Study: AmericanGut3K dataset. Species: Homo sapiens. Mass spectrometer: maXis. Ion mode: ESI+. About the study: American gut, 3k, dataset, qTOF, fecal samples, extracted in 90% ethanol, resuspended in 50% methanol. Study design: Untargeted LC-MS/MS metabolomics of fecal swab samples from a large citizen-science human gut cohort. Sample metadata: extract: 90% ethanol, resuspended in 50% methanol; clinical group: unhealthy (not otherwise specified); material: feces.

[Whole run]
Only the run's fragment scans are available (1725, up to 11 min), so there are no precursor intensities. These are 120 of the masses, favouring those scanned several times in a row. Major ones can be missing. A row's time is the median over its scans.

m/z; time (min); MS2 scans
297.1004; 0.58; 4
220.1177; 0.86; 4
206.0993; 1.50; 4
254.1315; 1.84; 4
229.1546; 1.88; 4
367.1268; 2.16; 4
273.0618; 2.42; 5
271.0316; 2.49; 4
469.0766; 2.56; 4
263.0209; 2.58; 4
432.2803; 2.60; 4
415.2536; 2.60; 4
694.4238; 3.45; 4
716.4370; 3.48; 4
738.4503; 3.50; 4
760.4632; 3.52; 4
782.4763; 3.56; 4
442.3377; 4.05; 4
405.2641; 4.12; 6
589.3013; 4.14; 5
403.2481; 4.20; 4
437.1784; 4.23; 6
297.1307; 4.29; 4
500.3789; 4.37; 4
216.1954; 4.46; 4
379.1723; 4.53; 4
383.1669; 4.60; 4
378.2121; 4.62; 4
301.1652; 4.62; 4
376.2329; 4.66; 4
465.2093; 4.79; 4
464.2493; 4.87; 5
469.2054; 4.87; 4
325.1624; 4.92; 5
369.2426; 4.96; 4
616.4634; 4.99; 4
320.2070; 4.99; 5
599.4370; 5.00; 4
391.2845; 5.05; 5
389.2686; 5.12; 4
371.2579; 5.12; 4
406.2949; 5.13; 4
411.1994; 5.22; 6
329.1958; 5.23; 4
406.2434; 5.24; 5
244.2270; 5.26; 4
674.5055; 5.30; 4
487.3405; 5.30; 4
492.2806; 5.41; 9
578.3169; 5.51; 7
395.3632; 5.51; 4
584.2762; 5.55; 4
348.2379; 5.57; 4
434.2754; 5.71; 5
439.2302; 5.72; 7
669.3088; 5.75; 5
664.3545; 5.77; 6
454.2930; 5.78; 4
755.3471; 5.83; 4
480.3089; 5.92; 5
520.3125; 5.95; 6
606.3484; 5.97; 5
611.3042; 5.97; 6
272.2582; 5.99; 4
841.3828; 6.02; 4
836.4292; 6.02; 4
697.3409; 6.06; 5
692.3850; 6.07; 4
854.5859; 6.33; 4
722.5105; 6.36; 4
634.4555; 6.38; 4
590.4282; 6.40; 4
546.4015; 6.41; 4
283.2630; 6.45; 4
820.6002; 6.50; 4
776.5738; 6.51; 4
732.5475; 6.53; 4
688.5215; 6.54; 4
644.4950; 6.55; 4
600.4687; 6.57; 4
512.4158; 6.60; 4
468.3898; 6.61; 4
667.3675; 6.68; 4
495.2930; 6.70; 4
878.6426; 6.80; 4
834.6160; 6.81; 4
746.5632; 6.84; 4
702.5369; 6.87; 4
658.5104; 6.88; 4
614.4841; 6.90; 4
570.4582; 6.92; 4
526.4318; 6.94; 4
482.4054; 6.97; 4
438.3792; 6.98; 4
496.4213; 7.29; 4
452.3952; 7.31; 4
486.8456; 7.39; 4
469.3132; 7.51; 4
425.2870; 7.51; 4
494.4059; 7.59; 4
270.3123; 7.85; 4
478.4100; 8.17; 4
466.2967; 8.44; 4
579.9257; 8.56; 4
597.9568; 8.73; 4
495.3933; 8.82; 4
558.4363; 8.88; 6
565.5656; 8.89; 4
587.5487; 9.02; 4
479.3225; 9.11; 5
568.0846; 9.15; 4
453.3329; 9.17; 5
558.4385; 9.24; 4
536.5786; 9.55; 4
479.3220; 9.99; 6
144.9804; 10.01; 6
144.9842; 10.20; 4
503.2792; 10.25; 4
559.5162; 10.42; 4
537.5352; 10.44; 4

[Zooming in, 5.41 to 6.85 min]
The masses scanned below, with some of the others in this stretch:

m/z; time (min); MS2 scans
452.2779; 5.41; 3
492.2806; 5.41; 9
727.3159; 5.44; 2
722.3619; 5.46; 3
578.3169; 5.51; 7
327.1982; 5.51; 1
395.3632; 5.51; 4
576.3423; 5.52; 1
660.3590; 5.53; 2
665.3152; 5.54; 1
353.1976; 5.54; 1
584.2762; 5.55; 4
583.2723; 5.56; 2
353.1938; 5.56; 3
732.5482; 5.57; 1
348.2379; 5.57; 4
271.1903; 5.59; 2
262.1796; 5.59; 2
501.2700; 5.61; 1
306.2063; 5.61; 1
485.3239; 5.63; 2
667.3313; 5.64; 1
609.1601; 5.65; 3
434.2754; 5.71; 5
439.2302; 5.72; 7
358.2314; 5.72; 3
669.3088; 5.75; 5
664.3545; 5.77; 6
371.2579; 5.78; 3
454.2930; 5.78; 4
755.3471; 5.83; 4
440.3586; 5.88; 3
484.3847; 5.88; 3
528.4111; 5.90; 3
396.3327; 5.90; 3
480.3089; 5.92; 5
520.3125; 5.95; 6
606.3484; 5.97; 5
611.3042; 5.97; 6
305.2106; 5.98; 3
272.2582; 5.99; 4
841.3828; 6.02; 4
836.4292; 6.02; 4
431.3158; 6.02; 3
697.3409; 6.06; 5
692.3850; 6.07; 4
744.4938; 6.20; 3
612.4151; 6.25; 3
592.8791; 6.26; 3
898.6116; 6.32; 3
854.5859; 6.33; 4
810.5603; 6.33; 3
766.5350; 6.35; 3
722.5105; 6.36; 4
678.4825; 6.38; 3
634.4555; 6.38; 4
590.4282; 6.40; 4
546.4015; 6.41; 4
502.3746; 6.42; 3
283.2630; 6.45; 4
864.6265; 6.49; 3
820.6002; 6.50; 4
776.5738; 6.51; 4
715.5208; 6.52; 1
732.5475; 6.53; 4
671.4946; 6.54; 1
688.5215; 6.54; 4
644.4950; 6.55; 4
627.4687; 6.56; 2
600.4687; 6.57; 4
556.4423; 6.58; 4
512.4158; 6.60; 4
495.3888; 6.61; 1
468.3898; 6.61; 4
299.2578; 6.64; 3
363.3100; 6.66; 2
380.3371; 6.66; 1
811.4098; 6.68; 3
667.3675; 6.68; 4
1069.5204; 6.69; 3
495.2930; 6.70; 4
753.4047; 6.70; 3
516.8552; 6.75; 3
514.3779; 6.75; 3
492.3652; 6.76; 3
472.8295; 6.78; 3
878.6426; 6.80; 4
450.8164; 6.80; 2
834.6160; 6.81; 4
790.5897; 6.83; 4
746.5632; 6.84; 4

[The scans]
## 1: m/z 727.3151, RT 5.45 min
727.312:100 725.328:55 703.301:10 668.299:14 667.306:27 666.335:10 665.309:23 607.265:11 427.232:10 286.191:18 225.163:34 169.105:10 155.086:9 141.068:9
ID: Best ion formula, uncertain: C33H52NaO16+. This ion alone may not settle the call.

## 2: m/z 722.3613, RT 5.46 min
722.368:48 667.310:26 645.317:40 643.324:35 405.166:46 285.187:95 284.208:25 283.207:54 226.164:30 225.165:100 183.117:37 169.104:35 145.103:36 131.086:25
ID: Best ion formula, uncertain: C33H56NO16+. A better scan would help confirm this.

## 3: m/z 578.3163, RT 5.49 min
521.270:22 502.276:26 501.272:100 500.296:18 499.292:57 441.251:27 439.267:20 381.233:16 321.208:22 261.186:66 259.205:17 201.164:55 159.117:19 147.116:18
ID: Best ion formula, uncertain: C27H48NO12+. A better scan would help confirm this. (p = 0.87).
Peaks: 147.116 C11H15+ | 159.117 C12H15+ | 201.164 C15H21+ | 259.205 C18H27O+ | 261.186 C17H25O2+ | 439.267 C24H39O7+ | 441.251 C26H35NO5+• | 499.292 C26H43O9+

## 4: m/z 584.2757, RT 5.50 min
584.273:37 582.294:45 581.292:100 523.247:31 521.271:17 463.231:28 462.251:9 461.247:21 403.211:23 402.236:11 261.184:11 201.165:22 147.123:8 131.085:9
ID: Best ion formula, uncertain: C27H44NaO12+. What was isolated is the M+1 isotope of that ion.

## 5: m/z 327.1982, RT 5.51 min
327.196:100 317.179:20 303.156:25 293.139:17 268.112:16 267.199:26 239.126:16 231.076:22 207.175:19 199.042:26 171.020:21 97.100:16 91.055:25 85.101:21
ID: Best ion formula, uncertain: C18H31O3S+. A better scan would help confirm this.

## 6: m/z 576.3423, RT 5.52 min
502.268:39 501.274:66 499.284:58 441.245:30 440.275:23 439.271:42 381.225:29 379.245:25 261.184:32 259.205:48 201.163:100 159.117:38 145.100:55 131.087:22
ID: Low-mass fragments fit 159.117 C12H15+, 145.100 C11H13+.

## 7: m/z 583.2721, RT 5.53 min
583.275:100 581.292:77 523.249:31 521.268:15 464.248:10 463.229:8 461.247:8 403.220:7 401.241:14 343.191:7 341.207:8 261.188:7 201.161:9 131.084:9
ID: Best ion formula, uncertain: C27H44NaO12+. A better scan would help confirm this.

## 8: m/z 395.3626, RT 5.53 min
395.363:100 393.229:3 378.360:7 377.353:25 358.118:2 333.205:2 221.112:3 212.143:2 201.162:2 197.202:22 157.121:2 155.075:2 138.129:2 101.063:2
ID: Best ion formula, uncertain: C24H47N2O2+. (p = 0.63).
Peaks: 157.121 C9H17O2+ | 377.353 C24H45N2O+ | 395.363 C24H47N2O2+ precursor

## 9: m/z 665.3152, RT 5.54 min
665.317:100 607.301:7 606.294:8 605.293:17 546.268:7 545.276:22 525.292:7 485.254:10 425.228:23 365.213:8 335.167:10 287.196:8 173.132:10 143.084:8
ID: Best ion formula, uncertain: C32H50NaO13+. (p = 0.80).
Peaks: 173.132 C13H17+ | 287.196 C17H28NaO2+ | 425.228 C24H34NaO5+ | 525.292 C24H45O12+ | 545.276 C30H41O9+ | 546.268 C26H42O12+• | 605.293 C30H46NaO11+ | 665.317 C32H50NaO13+ precursor

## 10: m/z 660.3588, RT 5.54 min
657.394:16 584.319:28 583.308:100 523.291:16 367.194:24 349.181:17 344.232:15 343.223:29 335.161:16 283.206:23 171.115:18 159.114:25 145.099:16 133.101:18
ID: Best ion formula, uncertain: C32H54NO13+. (p = 0.60).
Peaks: 133.101 C10H13+ | 283.206 C20H27O+ | 344.232 C22H32O3+• | 367.194 C16H31O9+ | 583.308 C30H47O11+ | 584.319 C30H48O11+•

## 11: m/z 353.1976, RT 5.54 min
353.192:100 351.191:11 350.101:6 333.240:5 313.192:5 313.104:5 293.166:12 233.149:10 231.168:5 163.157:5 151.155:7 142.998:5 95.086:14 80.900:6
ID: Unknown.

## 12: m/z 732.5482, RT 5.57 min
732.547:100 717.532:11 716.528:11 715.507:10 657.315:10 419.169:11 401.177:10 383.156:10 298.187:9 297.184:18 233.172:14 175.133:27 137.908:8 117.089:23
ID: Best ion formula, uncertain: C36H78NO13+. A better scan would help confirm this.

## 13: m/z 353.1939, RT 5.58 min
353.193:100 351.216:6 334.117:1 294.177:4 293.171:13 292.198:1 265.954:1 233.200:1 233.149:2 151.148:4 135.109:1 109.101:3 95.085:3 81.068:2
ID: Ion formula C17H30NaO6+; adduct and structure open. A better scan would help confirm this. (p = 0.93).
Peaks: 95.085 C7H11+ | 109.101 C8H13+ | 151.148 C11H19+ | 233.149 C13H22NaO2+ | 293.171 C15H26NaO4+ | 353.193 C17H30NaO6+ precursor

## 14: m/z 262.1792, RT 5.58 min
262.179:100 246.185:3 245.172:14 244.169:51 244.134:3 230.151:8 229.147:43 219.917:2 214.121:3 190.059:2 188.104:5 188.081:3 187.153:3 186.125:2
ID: Best ion formula, uncertain: C16H24NO2+. A better scan would help confirm this. (p = 0.90).
Peaks: 214.121 C14H16NO+ | 229.147 C15H19NO+• | 244.169 C16H22NO+ | 262.179 C16H24NO2+ precursor

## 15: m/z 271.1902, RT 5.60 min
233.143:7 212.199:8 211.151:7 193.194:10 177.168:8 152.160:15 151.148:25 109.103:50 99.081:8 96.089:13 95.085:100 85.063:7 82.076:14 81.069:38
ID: C15H27O4+; most likely C15H26O4 as [M+H]+. No structure assigned. A better scan would help confirm this. (p = 0.85).
Peaks: 81.069 C6H9+ | 95.085 C7H11+ | 99.081 C6H11O+ | 151.148 C11H19+ | 193.194 C14H25+

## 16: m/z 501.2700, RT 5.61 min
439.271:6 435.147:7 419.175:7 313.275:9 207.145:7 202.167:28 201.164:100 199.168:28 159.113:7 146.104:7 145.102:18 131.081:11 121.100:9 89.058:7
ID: Best ion formula, uncertain: C25H41O10+. (p = 0.84).
Peaks: 121.100 C9H13+ | 199.168 C12H23O2+ | 201.164 C15H21+ | 439.271 C24H39O7+

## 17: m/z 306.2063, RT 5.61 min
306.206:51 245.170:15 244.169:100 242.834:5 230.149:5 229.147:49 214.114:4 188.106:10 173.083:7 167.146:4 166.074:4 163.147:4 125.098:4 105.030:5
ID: C18H28NO3+; most likely C18H27NO3 as [M+H]+. No structure assigned. (p = 0.79).
Peaks: 188.106 C12H14NO+ | 229.147 C15H19NO+• | 244.169 C16H22NO+ | 306.206 C18H28NO3+ precursor

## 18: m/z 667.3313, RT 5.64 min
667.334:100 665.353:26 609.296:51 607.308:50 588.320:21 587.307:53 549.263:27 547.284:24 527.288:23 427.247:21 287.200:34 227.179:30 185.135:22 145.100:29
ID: Losses from the precursor: C2H4O2 to 607.308. Low-mass fragments fit 145.100 C11H13+.

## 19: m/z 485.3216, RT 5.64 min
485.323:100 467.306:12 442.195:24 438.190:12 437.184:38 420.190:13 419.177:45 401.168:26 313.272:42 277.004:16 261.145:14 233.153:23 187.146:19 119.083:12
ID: Not annotated.

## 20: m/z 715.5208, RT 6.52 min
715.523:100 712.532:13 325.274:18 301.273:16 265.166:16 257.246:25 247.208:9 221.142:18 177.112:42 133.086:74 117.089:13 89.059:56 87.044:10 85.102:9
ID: C36H75O13+; most likely C36H74O13 as [M+H]+. No structure assigned. (p = 0.90). Likely class: Organooxygen compounds.
Peaks: 85.102 C6H13+ | 87.044 C4H7O2+ | 89.059 C4H9O2+ | 133.086 C6H13O3+ | 257.246 C16H33O2+ | 301.273 C18H37O3+ | 325.274 C20H37O3+ | 715.523 C36H75O13+ precursor

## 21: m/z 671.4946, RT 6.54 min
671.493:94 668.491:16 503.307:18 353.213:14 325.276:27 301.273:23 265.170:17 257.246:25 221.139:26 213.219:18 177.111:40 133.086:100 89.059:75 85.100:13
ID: C34H71O12+; most likely C34H70O12 as [M+H]+. No structure assigned. (p = 0.93).
Peaks: 89.059 C4H9O2+ | 133.086 C6H13O3+ | 221.139 C10H21O5+ | 257.246 C16H33O2+ | 301.273 C18H37O3+ | 503.307 C22H47O12+ | 671.493 C34H71O12+ precursor
Chance of each structure for C34H70O12 [M+H]+: CCCCCCCCCCCCOCCOCCOCCOCCOCCOCCOCCOCCOCCOCCOCCO 0.45 | not listed 0.55

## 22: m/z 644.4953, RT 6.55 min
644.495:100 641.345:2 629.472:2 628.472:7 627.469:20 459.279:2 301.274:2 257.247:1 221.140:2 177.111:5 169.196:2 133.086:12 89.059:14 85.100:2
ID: Tentatively CCCCCCCCCCCCOCCOCCOCCOCCOCCOCCOCCOCCOCCOCCO or a related isomer (C32H66O11, [M+NH4]+). (p = 0.52). Likely class: Organooxygen compounds.
Peaks: 85.100 C6H13+ | 89.059 C4H9O2+ | 133.086 C6H13O3+ | 221.140 C13H19NO2+• | 257.247 C16H33O2+ | 301.274 C18H37O3+ | 459.279 C20H43O11+ | 627.469 C32H67O11+ | 644.495 C32H70NO11+ precursor

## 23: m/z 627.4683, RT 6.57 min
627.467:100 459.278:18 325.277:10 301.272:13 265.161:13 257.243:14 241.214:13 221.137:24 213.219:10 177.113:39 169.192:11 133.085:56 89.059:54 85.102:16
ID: Elutes with scan 22, and together they fit one molecule, C32H66O11, as [M+NH4]+ there and [M+H]+ here. So this ion is probably C32H67O11+.
Peaks: 85.102 C6H13+ | 89.059 C4H9O2+ | 133.085 C6H13O3+ | 221.137 C10H21O5+ | 301.272 C18H37O3+ | 459.278 C20H43O11+ | 627.467 C32H67O11+ precursor
Chance of each structure for C32H66O11 [M+H]+: CCCCCCCCCCCCOCCOCCOCCOCCOCCOCCOCCOCCOCCOCCO 0.46 | not listed 0.54

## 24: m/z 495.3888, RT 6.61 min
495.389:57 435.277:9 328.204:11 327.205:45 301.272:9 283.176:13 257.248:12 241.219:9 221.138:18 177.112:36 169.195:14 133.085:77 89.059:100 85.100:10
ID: Ion formula C26H55O8+; adduct and structure open. (p = 0.98).
Peaks: 89.059 C4H9O2+ | 133.085 C6H13O3+ | 169.195 C12H25+ | 221.138 C10H21O5+ | 257.248 C16H33O2+ | 283.176 C12H27O7+ | 301.272 C18H37O3+ | 495.389 C26H55O8+ precursor

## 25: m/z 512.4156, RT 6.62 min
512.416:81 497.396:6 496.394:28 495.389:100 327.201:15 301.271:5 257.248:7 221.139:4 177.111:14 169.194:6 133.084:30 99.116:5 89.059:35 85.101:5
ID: Tentatively Dodecylheptaglycol, CCCCCCCCCCCCOCCOCCOCCOCCOCCOCCOCCO or a related isomer (C26H54O8, [M+NH4]+). (p = 0.69). Likely class: Organooxygen compounds.
Peaks: 85.101 C6H13+ | 89.059 C4H9O2+ | 99.116 C7H15+ | 169.194 C12H25+ | 257.248 C16H33O2+ | 327.201 C14H31O8+ | 495.389 C26H55O8+ | 512.416 C26H58NO8+ precursor

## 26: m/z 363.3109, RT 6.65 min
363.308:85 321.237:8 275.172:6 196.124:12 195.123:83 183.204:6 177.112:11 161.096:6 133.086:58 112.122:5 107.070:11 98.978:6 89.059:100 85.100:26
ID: Ion formula C20H43O5+; adduct and structure open. (p = 1.00). Likely class: Organooxygen compounds.
Peaks: 85.100 C6H13+ | 107.070 C4H11O3+ | 195.123 C8H19O5+ | 363.308 C20H43O5+ precursor

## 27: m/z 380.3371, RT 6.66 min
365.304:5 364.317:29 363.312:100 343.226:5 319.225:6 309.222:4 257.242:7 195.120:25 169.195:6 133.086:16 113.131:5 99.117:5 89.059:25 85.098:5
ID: Tentatively 3,6,9,12-Tetraoxatetracosan-1-ol, CCCCCCCCCCCCOCCOCCOCCOCCO or a related isomer (C20H42O5, [M+NH4]+). (p = 0.57). Likely class: Organooxygen compounds. A better scan would help confirm this.
Peaks: 99.117 C7H15+ | 169.195 C12H25+ | 363.312 C20H43O5+

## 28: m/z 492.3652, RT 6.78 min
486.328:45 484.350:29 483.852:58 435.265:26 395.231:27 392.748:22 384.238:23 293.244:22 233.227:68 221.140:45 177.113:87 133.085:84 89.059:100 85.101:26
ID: Low-mass fragments fit 89.059 C4H9O2+, 85.101 C6H13+. Often a marker: 89.059 (polyethylene glycol unit); isomers are possible.

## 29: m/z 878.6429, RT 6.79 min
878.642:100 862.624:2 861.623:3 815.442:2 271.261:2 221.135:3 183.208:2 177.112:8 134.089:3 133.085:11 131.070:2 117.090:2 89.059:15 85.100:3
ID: Best ion formula, uncertain: C43H92NO16+. (p = 0.71).
Peaks: 85.100 C6H13+ | 89.059 C4H9O2+ | 117.090 C6H13O2+ | 131.070 C6H11O3+ | 133.085 C6H13O3+ | 271.261 C17H35O2+ | 878.642 C43H92NO16+ precursor
Chance of each structure for C43H88O16 [M+NH4]+: CCCCCCCCCCCCCOCCOCCOCCOCCOCCOCCOCCOCCOCCOCCOCCOCCOCCOCCOCCO 0.36 | CC(C)CCCCCCCCCCOCCOCCOCCOCCOCCOCCOCCOCCOCCOCCOCCOCCOCCOCCOCCO 0.07 | not listed 0.57

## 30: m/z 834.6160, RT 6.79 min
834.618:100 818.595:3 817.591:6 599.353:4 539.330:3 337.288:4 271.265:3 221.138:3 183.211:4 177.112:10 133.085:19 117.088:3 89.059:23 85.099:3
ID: Best ion formula, uncertain: C41H88NO15+. (p = 0.68).
Peaks: 89.059 C4H9O2+ | 133.085 C6H13O3+ | 183.211 C13H27+ | 221.138 C10H21O5+ | 337.288 C25H37+ | 817.591 C41H85O15+ | 834.618 C41H88NO15+ precursor
Chance of each structure for C41H84O15 [M+NH4]+: CCCCCCCCCCCCCOCCOCCOCCOCCOCCOCCOCCOCCOCCOCCOCCOCCOCCOCCO 0.32 | CC(C)CCCCCCCCCCOCCOCCOCCOCCOCCOCCOCCOCCOCCOCCOCCOCCOCCOCCO 0.05 | not listed 0.63

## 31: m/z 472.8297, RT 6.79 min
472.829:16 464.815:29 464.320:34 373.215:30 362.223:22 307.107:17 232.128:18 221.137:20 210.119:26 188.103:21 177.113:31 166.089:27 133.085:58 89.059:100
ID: Low-mass fragments fit 89.059 C4H9O2+. Often a marker: 89.059 (polyethylene glycol unit); isomers are possible.

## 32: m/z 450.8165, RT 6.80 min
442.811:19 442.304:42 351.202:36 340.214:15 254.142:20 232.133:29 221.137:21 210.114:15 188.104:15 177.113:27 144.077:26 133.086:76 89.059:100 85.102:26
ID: Low-mass fragments fit 133.086 C6H13O3+, 89.059 C4H9O2+, 85.102 C6H13+. Often a marker: 133.086 (polyethylene glycol unit), 89.059 (polyethylene glycol unit); isomers are possible.

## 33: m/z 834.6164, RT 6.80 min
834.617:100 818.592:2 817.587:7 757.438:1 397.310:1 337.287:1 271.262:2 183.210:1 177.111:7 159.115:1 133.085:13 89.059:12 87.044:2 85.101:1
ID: Best ion formula, uncertain: C41H88NO15+. (p = 0.68).
Peaks: 85.101 C6H13+ | 87.044 C4H7O2+ | 89.059 C4H9O2+ | 133.085 C6H13O3+ | 183.210 C13H27+ | 271.262 C17H35O2+ | 337.287 C25H37+ | 397.310 C27H41O2+ | 817.587 C41H85O15+ | 834.617 C41H88NO15+ precursor
Chance of each structure for C41H84O15 [M+NH4]+: CCCCCCCCCCCCCOCCOCCOCCOCCOCCOCCOCCOCCOCCOCCOCCOCCOCCOCCO 0.32 | CC(C)CCCCCCCCCCOCCOCCOCCOCCOCCOCCOCCOCCOCCOCCOCCOCCOCCOCCO 0.05 | not listed 0.63

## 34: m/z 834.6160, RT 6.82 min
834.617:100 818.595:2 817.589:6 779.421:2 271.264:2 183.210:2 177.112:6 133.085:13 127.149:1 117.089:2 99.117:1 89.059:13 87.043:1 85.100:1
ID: Tentatively CCCCCCCCCCCCCOCCOCCOCCOCCOCCOCCOCCOCCOCCOCCOCCOCCOCCOCCO or a related isomer (C41H84O15, [M+NH4]+). (p = 0.50). Likely class: Organooxygen compounds.
Peaks: 85.100 C6H13+ | 87.043 C4H7O2+ | 89.059 C4H9O2+ | 99.117 C7H15+ | 133.085 C6H13O3+ | 183.210 C13H27+ | 271.264 C17H35O2+ | 817.589 C41H85O15+ | 834.617 C41H88NO15+ precursor
Chance of each structure for C41H84O15 [M+NH4]+: CCCCCCCCCCCCCOCCOCCOCCOCCOCCOCCOCCOCCOCCOCCOCCOCCOCCOCCO 0.37 | CC(C)CCCCCCCCCCOCCOCCOCCOCCOCCOCCOCCOCCOCCOCCOCCOCCOCCOCCO 0.05 | not listed 0.58

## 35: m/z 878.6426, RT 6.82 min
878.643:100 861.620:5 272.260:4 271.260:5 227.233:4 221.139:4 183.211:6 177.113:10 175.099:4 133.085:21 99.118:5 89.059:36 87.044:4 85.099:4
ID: Best ion formula, uncertain: C43H92NO16+. (p = 0.71).
Peaks: 87.044 C4H7O2+ | 89.059 C4H9O2+ | 133.085 C6H13O3+ | 183.211 C13H27+ | 221.139 C10H21O5+ | 878.643 C43H92NO16+ precursor
Chance of each structure for C43H88O16 [M+NH4]+: CCCCCCCCCCCCCOCCOCCOCCOCCOCCOCCOCCOCCOCCOCCOCCOCCOCCOCCOCCO 0.36 | CC(C)CCCCCCCCCCOCCOCCOCCOCCOCCOCCOCCOCCOCCOCCOCCOCCOCCOCCOCCO 0.07 | not listed 0.57

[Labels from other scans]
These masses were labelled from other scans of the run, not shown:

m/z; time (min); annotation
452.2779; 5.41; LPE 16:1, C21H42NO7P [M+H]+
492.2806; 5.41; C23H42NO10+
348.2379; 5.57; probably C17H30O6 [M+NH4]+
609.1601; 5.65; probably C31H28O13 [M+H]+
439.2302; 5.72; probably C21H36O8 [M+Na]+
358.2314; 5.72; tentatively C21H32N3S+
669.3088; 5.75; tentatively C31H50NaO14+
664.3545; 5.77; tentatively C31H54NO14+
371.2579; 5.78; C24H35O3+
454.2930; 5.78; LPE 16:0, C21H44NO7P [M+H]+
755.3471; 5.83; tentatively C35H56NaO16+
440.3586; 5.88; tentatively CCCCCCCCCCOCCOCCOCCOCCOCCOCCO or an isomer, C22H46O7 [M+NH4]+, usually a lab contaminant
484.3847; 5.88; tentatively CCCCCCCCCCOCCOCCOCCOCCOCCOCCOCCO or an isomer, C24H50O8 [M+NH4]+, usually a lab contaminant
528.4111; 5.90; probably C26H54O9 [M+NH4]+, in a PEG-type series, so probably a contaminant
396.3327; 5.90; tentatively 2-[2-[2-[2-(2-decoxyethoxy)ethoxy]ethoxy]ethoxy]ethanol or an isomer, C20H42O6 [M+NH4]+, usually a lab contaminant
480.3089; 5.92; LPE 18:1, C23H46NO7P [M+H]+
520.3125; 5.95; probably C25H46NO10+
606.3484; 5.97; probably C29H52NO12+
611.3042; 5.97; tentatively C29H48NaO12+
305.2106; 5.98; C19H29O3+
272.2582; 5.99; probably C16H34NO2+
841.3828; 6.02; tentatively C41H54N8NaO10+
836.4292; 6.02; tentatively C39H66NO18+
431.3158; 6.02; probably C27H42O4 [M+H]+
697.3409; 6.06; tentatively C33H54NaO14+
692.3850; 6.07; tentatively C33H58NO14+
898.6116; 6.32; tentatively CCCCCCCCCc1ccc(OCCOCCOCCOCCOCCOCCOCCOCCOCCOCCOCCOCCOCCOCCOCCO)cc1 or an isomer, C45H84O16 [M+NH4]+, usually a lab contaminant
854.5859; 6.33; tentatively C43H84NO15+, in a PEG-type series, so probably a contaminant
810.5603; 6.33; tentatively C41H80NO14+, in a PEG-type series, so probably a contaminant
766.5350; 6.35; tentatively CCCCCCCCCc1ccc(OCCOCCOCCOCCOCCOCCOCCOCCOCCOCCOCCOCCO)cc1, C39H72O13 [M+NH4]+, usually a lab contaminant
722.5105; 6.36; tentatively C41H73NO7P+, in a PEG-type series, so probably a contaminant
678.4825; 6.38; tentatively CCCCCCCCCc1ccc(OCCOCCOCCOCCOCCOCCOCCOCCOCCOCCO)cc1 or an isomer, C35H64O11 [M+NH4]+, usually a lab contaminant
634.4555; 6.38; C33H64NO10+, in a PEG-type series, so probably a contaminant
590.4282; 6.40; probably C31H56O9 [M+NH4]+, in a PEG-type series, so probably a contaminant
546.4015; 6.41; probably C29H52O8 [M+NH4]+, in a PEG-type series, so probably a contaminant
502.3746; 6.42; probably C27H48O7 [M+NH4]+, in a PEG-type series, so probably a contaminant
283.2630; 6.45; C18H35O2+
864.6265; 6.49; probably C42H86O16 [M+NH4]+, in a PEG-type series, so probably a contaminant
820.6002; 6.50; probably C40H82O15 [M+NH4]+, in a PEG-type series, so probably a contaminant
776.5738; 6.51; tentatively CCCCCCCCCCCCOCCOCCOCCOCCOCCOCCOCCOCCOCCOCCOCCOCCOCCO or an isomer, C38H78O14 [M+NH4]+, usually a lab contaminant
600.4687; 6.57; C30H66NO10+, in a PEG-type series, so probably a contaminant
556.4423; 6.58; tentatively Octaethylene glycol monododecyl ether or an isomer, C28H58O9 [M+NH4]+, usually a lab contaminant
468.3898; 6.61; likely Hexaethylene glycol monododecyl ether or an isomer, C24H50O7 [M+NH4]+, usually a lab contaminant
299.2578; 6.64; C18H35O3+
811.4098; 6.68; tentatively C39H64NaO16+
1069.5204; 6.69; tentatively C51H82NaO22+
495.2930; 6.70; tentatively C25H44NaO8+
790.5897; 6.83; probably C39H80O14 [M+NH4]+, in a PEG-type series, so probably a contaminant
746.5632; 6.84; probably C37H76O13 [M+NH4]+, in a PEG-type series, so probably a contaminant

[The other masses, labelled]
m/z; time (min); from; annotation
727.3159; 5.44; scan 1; tentatively C33H52NaO16+
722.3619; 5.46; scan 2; tentatively C33H56NO16+
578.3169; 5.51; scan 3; tentatively C27H48NO12+
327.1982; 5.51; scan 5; tentatively C18H31O3S+
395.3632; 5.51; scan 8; tentatively C24H47N2O2+
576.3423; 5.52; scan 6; unassigned
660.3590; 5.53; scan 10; tentatively C32H54NO13+
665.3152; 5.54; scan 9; tentatively C32H50NaO13+
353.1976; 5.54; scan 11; unassigned
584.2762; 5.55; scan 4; perhaps an isotope peak of C27H44NaO12+
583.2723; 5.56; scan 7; tentatively C27H44NaO12+
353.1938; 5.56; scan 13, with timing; probably [M+Na]+ of the molecule that gives 348.2379 (C17H30O6)
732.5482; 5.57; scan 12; tentatively C36H78NO13+
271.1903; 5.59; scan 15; probably C15H26O4 [M+H]+
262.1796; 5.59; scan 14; tentatively C16H24NO2+
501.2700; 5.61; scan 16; tentatively C25H41O10+
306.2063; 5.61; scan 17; probably C18H27NO3 [M+H]+
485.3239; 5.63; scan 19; unassigned
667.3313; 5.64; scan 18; unassigned
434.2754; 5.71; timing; probably [M+NH4]+ of the molecule that gives 439.2302 (C21H36O8)
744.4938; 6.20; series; probably a PEG-type polymer or detergent, in a series with steps of C2H4O
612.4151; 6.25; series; probably a PEG-type polymer or detergent, in a series with steps of C2H4O
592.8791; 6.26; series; probably a PEG-type polymer or detergent, in a series with steps of C2H4O
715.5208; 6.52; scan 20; probably C36H74O13 [M+H]+, in a PEG-type series, so probably a contaminant
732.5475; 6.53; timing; probably [M+NH4]+ of the molecule that gives 715.5208 (C36H74O13), in a PEG-type series, so probably a contaminant
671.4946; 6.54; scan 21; probably C34H70O12 [M+H]+, in a PEG-type series, so probably a contaminant
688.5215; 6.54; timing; probably [M+NH4]+ of the molecule that gives 671.4946 (C34H70O12), in a PEG-type series, so probably a contaminant
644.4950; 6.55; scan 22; tentatively CCCCCCCCCCCCOCCOCCOCCOCCOCCOCCOCCOCCOCCOCCO or an isomer, C32H66O11 [M+NH4]+, usually a lab contaminant
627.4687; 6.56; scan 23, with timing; probably [M+H]+ of the molecule that gives 644.4950 (tentatively CCCCCCCCCCCCOCCOCCOCCOCCOCCOCCOCCOCCOCCOCCO or an isomer), usually a lab contaminant
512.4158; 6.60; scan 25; tentatively Dodecylheptaglycol or an isomer, C26H54O8 [M+NH4]+, usually a lab contaminant
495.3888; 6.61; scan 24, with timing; probably [M+H]+ of the molecule that gives 512.4158 (tentatively Dodecylheptaglycol or an isomer), usually a lab contaminant
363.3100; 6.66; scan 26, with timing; probably [M+H]+ of the molecule that gives 380.3371 (tentatively 3,6,9,12-Tetraoxatetracosan-1-ol or an isomer), usually a lab contaminant
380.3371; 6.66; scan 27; tentatively 3,6,9,12-Tetraoxatetracosan-1-ol or an isomer, C20H42O5 [M+NH4]+, usually a lab contaminant
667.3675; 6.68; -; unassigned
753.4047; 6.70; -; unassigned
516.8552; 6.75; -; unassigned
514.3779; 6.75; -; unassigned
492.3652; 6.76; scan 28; unassigned
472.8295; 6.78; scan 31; unassigned
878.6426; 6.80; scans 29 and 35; tentatively C43H92NO16+, in a PEG-type series, so probably a contaminant
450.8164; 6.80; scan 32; unassigned
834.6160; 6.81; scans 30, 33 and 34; tentatively CCCCCCCCCCCCCOCCOCCOCCOCCOCCOCCOCCOCCOCCOCCOCCOCCOCCOCCO or an isomer, C41H84O15 [M+NH4]+, usually a lab contaminant

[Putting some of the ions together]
- At 5.57 min, 2 masses probably come from one molecule, C17H30O6: 348.2379 [M+NH4]+ and 353.1938 [M+Na]+.
- At 5.72 min, 2 masses probably come from one molecule, C21H36O8: 439.2302 [M+Na]+ and 434.2754 [M+NH4]+.
- At 6.52 min, 2 masses probably come from one molecule, C36H74O13, in a PEG-type series, so probably a contaminant: 715.5208 [M+H]+ and 732.5475 [M+NH4]+.
- At 6.54 min, 2 masses probably come from one molecule, C34H70O12, in a PEG-type series, so probably a contaminant: 671.4946 [M+H]+ and 688.5215 [M+NH4]+.
- At 6.55 min, 2 masses probably come from one molecule, tentatively CCCCCCCCCCCCOCCOCCOCCOCCOCCOCCOCCOCCOCCOCCO or an isomer (C32H66O11), usually a lab contaminant: 644.4950 [M+NH4]+ and 627.4687 [M+H]+.
- At 6.60 min, 2 masses probably come from one molecule, tentatively Dodecylheptaglycol or an isomer (C26H54O8), usually a lab contaminant: 512.4158 [M+NH4]+ and 495.3888 [M+H]+.
- At 6.66 min, 2 masses probably come from one molecule, tentatively 3,6,9,12-Tetraoxatetracosan-1-ol or an isomer (C20H42O5), usually a lab contaminant: 380.3371 [M+NH4]+ and 363.3100 [M+H]+.